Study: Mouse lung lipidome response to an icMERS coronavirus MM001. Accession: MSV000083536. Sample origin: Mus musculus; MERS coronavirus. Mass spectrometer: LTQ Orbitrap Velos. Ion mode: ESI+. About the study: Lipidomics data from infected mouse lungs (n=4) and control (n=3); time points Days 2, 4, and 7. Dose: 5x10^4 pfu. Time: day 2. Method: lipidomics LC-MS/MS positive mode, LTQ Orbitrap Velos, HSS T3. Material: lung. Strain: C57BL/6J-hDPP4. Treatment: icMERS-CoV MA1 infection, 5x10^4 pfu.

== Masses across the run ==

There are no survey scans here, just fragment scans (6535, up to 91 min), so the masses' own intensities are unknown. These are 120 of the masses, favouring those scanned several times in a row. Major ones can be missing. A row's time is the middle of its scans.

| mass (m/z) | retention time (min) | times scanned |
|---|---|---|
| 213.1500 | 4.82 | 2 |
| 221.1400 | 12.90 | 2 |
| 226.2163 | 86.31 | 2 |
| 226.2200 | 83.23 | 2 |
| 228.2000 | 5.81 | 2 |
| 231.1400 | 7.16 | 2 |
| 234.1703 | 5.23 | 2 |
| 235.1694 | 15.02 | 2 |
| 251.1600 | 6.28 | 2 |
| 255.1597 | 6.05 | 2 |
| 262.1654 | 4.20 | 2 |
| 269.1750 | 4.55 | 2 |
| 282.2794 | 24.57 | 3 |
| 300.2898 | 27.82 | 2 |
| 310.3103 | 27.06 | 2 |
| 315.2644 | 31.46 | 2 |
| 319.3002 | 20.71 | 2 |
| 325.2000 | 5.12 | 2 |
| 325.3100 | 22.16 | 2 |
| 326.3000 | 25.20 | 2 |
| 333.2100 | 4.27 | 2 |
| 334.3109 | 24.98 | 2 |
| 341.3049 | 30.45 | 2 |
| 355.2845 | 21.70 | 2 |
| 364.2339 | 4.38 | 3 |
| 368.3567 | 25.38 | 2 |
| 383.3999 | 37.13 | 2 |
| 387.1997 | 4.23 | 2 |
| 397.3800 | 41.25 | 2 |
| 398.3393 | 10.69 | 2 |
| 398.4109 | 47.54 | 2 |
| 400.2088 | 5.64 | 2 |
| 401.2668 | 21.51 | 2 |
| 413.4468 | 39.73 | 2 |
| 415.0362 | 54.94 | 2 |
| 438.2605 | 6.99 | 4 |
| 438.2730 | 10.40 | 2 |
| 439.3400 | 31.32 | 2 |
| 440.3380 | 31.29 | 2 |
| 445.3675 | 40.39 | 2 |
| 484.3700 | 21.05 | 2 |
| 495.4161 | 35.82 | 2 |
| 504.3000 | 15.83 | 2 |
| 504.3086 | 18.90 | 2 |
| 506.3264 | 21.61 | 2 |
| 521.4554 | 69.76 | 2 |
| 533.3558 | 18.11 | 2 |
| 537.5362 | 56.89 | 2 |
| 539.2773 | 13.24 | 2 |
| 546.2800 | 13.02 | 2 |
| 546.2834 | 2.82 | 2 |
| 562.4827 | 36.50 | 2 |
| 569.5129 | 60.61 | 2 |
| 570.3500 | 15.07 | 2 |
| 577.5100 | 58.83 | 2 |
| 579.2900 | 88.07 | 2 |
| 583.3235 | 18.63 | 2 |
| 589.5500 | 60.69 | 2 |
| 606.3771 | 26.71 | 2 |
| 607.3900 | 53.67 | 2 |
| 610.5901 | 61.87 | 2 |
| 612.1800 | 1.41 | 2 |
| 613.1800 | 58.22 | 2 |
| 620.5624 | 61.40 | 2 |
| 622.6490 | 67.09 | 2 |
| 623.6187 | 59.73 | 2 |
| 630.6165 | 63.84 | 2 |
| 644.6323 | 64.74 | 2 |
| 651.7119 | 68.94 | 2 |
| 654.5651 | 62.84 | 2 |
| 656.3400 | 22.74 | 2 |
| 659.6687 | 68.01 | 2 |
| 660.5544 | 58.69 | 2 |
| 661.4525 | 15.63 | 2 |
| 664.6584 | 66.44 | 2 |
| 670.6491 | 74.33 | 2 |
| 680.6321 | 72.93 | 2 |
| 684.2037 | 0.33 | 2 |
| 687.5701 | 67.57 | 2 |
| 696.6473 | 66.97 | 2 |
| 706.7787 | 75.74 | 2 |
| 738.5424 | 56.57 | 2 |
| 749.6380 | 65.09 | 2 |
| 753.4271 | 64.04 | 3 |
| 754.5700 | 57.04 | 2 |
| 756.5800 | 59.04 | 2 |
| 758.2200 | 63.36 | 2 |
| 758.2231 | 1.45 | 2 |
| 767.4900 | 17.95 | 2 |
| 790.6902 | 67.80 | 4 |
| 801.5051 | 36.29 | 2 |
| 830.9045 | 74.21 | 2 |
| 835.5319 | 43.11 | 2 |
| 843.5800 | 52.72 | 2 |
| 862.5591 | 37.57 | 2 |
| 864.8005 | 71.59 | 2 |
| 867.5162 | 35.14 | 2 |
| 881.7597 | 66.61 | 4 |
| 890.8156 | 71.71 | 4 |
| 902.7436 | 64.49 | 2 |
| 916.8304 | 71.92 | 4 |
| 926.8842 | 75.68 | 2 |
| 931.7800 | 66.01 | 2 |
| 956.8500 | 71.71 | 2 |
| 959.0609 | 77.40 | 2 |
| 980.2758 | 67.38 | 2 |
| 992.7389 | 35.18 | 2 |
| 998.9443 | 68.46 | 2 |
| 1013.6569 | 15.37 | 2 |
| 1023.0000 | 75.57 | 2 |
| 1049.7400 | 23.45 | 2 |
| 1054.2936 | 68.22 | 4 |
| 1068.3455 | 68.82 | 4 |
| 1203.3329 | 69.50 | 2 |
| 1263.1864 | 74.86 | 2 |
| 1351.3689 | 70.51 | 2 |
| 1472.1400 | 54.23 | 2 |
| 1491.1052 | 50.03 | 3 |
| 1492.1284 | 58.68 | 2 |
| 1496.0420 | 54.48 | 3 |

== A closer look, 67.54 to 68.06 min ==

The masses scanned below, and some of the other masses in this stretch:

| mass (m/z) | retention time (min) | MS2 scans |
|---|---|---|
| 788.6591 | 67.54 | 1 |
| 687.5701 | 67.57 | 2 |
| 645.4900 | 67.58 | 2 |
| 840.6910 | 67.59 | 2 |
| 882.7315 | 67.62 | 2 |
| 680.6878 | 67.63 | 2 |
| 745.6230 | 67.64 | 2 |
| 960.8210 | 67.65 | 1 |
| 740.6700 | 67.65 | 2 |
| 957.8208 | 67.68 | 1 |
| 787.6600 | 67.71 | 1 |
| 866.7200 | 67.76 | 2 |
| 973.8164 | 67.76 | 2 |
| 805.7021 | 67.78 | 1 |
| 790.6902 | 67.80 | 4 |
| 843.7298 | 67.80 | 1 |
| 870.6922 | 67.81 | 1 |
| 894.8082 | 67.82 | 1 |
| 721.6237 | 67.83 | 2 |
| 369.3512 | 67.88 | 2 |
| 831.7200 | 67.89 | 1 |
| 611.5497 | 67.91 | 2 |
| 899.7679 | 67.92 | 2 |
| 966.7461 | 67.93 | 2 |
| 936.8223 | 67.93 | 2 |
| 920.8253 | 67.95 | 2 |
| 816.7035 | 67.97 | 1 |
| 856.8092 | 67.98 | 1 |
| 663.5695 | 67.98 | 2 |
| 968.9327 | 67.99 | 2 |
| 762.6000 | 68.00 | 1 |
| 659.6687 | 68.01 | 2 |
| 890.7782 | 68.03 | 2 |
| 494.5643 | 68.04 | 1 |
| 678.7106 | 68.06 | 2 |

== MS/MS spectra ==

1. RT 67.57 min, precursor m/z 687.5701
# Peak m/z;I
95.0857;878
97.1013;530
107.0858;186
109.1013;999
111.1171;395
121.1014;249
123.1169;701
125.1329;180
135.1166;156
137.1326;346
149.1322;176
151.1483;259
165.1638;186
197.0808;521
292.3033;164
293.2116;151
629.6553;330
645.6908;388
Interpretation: Small ions: 165.1638 C12H21+, 151.1483 C11H19+, 137.1326 C10H17+, 135.1166 C10H15+, 125.1329 C9H17+, 123.1169 C9H15+, 121.1014 C9H13+, 111.1171 C8H15+, 109.1013 C8H13+, 107.0858 C8H11+, 97.1013 C7H13+, 95.0857 C7H11+. Candidate ion formulas, none certain: C40H80O6P+ 0.13; C47H75O3+ 0.09.

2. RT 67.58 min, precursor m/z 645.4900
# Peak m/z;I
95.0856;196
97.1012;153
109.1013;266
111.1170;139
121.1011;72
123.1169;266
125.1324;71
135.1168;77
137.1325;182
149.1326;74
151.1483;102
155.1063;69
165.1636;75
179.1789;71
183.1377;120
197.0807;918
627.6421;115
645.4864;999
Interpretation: Small ions: 151.1483 C11H19+, 149.1326 C11H17+, 137.1325 C10H17+, 135.1168 C10H15+, 125.1324 C9H17+, 123.1169 C9H15+, 121.1011 C9H13+, 111.1170 C8H15+, 109.1013 C8H13+, 97.1012 C7H13+, 95.0856 C7H11+. Candidate ion formulas, none certain: C36H69O9+ 0.16.

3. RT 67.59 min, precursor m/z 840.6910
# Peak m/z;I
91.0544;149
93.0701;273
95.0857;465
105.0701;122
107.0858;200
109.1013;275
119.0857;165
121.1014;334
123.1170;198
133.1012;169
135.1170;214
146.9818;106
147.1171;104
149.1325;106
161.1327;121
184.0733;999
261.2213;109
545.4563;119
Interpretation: Small ions: 161.1327 C12H17+, 149.1325 C11H17+, 147.1171 C11H15+, 135.1170 C10H15+, 133.1012 C10H13+, 123.1170 C9H15+, 121.1014 C9H13+, 119.0857 C9H11+, 109.1013 C8H13+, 107.0858 C8H11+, 105.0701 C8H9+, 95.0857 C7H11+, 93.0701 C7H9+, 91.0544 C7H7+.

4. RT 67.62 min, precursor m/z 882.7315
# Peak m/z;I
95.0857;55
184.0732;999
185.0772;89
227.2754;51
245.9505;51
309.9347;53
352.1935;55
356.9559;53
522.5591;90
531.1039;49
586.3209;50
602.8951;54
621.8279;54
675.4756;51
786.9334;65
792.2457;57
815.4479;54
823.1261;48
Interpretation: Lipid: PC O-44:3 (C52H100NO7P, [M+H]+).
Annotated peaks:
522.5591 C35H72NO+
227.2754 C16H35+
184.0732 C5H15NO4P+
95.0857 C7H11+

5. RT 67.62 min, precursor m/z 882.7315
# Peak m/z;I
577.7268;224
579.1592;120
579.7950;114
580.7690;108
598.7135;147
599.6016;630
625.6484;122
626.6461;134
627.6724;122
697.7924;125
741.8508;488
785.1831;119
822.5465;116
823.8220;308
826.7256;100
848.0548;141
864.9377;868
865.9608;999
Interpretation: Ion formula probably C52H101NO7P+. This scan alone may not settle the call.

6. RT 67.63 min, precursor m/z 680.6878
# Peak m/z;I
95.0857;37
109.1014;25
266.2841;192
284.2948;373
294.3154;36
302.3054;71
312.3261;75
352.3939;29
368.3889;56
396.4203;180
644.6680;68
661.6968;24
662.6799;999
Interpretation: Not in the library, but it fragments like Cer 40:0;O2 offset by +56.0626 = +C4H8. So [M+H]+ of C44H89NO3. Most simply C4H8 more (longer chain), position undetermined.
Annotated peaks:
662.6799 C44H88NO2+ loss of H2O
644.6680 C44H86NO+ loss of 2 H2O
396.4203 C26H54NO+
368.3889 C24H50NO+
312.3261 C20H42NO+
302.3054 C18H40NO2+
294.3154 C20H40N+
284.2948 C18H38NO+
266.2841 C18H36N+
109.1014 C8H13+
95.0857 C7H11+

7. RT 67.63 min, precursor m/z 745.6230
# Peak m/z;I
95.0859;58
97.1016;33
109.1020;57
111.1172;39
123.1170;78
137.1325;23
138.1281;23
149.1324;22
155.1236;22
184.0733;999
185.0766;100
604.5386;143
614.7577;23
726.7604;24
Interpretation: Lipid: SM 37:1;O2 (C42H85N2O6P, [M+H]+).
Annotated peaks:
184.0733 C5H15NO4P+
123.1170 C9H15+
109.1020 C8H13+
95.0859 C7H11+

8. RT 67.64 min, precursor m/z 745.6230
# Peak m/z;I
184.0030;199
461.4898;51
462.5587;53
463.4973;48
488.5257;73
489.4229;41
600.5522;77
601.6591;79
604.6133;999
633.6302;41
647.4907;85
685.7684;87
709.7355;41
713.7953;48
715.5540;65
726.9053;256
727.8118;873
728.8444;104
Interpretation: Probably PE-Cer 40:1;O2, C42H85N2O6P, as [M+H]+.

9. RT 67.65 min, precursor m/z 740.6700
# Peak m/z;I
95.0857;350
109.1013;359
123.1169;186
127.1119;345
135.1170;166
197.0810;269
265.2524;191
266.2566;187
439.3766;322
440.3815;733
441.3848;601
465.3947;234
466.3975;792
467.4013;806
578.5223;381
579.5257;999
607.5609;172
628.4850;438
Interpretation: Small ions: 135.1170 C10H15+, 123.1169 C9H15+, 109.1013 C8H13+, 95.0857 C7H11+.

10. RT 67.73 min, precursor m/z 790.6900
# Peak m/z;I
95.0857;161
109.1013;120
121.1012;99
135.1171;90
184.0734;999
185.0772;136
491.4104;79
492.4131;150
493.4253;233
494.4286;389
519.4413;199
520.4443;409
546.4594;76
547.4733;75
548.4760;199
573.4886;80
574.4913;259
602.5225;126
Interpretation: Lipid: TG 46:3 (C49H88O6, [M+NH4]+).
Annotated peaks:
573.4886 C37H65O4+
547.4733 C35H63O4+
519.4413 C33H59O4+
493.4253 C31H57O4+
491.4104 C31H55O4+
135.1171 C10H15+
121.1012 C9H13+
109.1013 C8H13+
95.0857 C7H11+

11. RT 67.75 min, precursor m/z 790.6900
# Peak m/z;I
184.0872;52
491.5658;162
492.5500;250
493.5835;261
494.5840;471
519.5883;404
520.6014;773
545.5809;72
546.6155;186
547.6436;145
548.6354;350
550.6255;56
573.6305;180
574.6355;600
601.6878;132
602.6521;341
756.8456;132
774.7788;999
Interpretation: Ion formula C49H92NO6+; adduct and structure open. This scan alone may not settle the call.

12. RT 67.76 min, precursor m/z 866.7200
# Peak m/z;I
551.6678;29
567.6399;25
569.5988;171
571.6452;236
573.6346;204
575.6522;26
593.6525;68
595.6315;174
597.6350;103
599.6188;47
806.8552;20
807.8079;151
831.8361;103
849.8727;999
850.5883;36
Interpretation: Ion formula probably C55H96NO6+. Some main peaks are unassigned, so the spectrum may be mixed.

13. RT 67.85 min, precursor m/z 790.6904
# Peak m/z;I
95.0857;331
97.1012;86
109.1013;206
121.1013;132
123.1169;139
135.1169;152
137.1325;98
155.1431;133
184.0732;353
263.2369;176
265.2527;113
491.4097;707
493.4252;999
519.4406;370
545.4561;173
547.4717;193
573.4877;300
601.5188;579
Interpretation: Level 3: TG 46:3 | C49H88O6 | [M+NH4]+.
Annotated peaks:
601.5188 C39H69O4+
573.4877 C37H65O4+
547.4717 C35H63O4+
545.4561 C35H61O4+
519.4406 C33H59O4+
493.4252 C31H57O4+
491.4097 C31H55O4+
265.2527 C18H33O+
263.2369 C18H31O+
155.1431 C10H19O+
137.1325 C10H17+
135.1169 C10H15+
123.1169 C9H15+
121.1013 C9H13+
109.1013 C8H13+
97.1012 C7H13+
95.0857 C7H11+

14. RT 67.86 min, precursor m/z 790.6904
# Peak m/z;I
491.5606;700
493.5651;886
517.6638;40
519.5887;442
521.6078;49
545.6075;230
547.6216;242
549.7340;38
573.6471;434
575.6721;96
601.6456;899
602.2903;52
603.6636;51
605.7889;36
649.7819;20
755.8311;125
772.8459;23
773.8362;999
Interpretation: Ion formula C49H92NO6+; adduct and structure open. This scan alone may not settle the call.

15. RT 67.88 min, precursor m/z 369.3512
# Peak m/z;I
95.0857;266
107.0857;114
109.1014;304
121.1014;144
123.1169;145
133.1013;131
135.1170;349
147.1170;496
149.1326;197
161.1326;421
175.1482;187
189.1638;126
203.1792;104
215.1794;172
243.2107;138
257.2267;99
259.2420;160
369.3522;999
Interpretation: Ion formula C27H45+; adduct and structure open. Likely class: Steroids and steroid derivatives.
Annotated peaks:
369.3522 C27H45+ precursor
259.2420 C19H31+
257.2267 C19H29+
243.2107 C18H27+
215.1794 C16H23+
203.1792 C15H23+
189.1638 C14H21+
175.1482 C13H19+
161.1326 C12H17+
149.1326 C11H17+
147.1170 C11H15+
135.1170 C10H15+
133.1013 C10H13+
123.1169 C9H15+
121.1014 C9H13+
109.1014 C8H13+
107.0857 C8H11+
95.0857 C7H11+

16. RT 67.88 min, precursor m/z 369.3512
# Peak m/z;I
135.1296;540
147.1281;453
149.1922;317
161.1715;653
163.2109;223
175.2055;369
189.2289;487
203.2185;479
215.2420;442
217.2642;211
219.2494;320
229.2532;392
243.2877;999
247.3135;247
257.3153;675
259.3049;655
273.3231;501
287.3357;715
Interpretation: Ion formula C27H45+; adduct and structure open. This scan alone may not settle the call. Some main peaks are unassigned, so the spectrum may be mixed.

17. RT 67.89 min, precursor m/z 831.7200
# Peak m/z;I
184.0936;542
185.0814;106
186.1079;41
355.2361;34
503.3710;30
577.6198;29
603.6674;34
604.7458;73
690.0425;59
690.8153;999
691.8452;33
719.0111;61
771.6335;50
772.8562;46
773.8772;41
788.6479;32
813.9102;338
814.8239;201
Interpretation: Ion formula C51H95N2O6+; adduct and structure open. Another ion of the same compound would help confirm this. Some main peaks are unassigned, so the spectrum may be mixed.

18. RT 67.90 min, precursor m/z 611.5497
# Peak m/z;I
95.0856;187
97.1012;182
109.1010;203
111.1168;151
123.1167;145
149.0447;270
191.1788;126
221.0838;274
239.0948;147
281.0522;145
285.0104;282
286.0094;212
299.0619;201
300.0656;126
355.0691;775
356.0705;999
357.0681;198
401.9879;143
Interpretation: Small ions: 123.1167 C9H15+, 111.1168 C8H15+, 109.1010 C8H13+, 97.1012 C7H13+, 95.0856 C7H11+.

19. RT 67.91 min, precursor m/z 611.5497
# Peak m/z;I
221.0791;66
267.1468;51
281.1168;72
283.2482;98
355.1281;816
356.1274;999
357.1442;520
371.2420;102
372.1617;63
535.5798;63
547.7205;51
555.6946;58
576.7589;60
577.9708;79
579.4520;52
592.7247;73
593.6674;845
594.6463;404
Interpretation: Reads as siloxane background ion. This scan alone may not settle the call.

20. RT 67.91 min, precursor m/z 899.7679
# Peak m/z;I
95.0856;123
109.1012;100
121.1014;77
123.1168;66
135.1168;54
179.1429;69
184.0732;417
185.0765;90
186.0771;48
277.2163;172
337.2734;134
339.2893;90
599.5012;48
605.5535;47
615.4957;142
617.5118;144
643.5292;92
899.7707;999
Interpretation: Small ions: 135.1168 C10H15+, 123.1168 C9H15+, 121.1014 C9H13+, 109.1012 C8H13+, 95.0856 C7H11+.

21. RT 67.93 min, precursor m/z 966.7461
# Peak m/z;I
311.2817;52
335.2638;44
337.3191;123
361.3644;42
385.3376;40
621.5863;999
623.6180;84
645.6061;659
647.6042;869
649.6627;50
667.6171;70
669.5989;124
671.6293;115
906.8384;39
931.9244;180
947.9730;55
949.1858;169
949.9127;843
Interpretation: Ion formula C63H100NO6+; adduct and structure open. Likely class: Glycerolipids. This scan alone may not settle the call.
Annotated peaks:
671.6293 C45H83O3+
667.6171 C49H79+
649.6627 C47H85+
645.6061 C39H81O6+
623.6180 C44H79O+

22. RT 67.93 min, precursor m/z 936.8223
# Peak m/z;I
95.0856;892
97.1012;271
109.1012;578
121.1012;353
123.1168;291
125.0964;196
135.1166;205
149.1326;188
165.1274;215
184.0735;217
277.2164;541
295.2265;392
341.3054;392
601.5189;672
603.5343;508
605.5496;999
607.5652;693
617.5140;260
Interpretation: Likely formula C57H106O8 ([M+NH4]+, ion C57H110NO8+). Likely class: Glycerolipids.
Annotated peaks:
607.5652 C39H75O4+
605.5496 C39H73O4+
603.5343 C39H71O4+
341.3054 C21H41O3+
295.2265 C18H31O3+
277.2164 C18H29O2+
165.1274 C11H17O+
149.1326 C11H17+
135.1166 C10H15+
125.0964 C8H13O+
123.1168 C9H15+
121.1012 C9H13+
109.1012 C8H13+
97.1012 C7H13+
95.0856 C7H11+

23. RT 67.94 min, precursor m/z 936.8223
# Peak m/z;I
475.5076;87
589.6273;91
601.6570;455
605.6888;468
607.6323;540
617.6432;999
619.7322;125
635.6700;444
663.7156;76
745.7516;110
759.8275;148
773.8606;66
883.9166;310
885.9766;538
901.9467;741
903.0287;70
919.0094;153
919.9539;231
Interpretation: Ion formula probably C57H110NO8+. This scan alone may not settle the call.

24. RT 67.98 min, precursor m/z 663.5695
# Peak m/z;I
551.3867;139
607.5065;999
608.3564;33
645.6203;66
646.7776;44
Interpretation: Precursor loses C4H8 to 607.5065. Candidate ion formulas, none certain: C45H75O3+ 0.17; C38H80O6P+ 0.11.

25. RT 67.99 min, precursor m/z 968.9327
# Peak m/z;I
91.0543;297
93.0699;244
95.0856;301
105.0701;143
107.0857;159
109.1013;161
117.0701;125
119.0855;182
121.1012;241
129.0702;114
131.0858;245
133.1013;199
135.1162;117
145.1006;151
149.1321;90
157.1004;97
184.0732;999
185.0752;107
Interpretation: Small ions: 133.1013 C10H13+, 131.0858 C10H11+, 129.0702 C10H9+, 121.1012 C9H13+, 119.0855 C9H11+, 117.0701 C9H9+, 109.1013 C8H13+, 107.0857 C8H11+, 105.0701 C8H9+, 95.0856 C7H11+, 93.0699 C7H9+, 91.0543 C7H7+. Commonly read as 91.0543 (benzyl or tropylium), though other structures fit.

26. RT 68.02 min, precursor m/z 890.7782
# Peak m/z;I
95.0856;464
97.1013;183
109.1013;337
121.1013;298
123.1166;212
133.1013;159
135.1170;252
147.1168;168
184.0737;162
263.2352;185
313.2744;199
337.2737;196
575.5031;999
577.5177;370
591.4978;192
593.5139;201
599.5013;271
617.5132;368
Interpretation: Ion formula probably C55H104NO7+.
Annotated peaks:
617.5132 C39H69O5+
593.5139 C37H69O5+
591.4978 C37H67O5+
577.5177 C37H69O4+
575.5031 C37H67O4+
337.2737 C21H37O3+
313.2744 C19H37O3+
263.2352 C18H31O+
147.1168 C11H15+
135.1170 C10H15+
133.1013 C10H13+
123.1166 C9H15+
121.1013 C9H13+
109.1013 C8H13+
97.1013 C7H13+
95.0856 C7H11+

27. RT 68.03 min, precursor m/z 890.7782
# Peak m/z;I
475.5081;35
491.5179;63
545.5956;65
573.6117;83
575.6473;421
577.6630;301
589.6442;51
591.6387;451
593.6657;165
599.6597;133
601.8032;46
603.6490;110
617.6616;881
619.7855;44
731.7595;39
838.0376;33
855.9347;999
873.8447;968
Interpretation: Ion formula C55H104NO7+; adduct and structure open. This scan alone may not settle the call.

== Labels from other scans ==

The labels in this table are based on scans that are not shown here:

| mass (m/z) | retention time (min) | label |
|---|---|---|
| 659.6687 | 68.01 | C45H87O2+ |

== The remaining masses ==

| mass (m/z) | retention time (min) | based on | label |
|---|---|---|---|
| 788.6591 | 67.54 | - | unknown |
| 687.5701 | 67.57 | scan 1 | unknown |
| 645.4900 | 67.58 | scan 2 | unknown |
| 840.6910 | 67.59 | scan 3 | unknown |
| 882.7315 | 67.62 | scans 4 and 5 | PC O-44:3, C52H100NO7P [M+H]+ |
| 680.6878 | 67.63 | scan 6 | probably C44H89NO3 [M+H]+ |
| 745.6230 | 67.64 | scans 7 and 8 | SM 37:1;O2, C42H85N2O6P [M+H]+ |
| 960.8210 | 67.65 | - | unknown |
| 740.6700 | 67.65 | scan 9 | unknown |
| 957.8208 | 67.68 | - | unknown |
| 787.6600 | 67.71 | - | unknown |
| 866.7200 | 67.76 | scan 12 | tentatively C55H96NO6+ (the spectrum may be mixed) |
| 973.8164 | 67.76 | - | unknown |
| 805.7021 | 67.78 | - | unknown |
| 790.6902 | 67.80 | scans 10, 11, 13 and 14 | TG 46:3, C49H88O6 [M+NH4]+ |
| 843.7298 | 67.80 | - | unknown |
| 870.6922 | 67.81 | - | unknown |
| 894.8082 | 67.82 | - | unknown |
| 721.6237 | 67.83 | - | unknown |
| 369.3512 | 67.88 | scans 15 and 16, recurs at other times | C27H45+ (perhaps background, or a peak's tail) |
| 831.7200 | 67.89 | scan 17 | probably C51H95N2O6+ (the spectrum may be mixed) |
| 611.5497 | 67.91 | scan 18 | unknown |
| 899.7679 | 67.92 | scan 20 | unknown |
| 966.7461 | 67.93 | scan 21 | probably C63H100NO6+ |
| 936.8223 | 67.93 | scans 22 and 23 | probably C57H106O8 [M+NH4]+ |
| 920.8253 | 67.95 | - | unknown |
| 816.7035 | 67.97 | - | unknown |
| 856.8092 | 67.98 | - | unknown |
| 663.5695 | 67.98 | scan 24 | unknown |
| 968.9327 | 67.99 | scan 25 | unknown |
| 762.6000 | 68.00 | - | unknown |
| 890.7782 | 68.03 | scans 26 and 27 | tentatively C55H104NO7+ |
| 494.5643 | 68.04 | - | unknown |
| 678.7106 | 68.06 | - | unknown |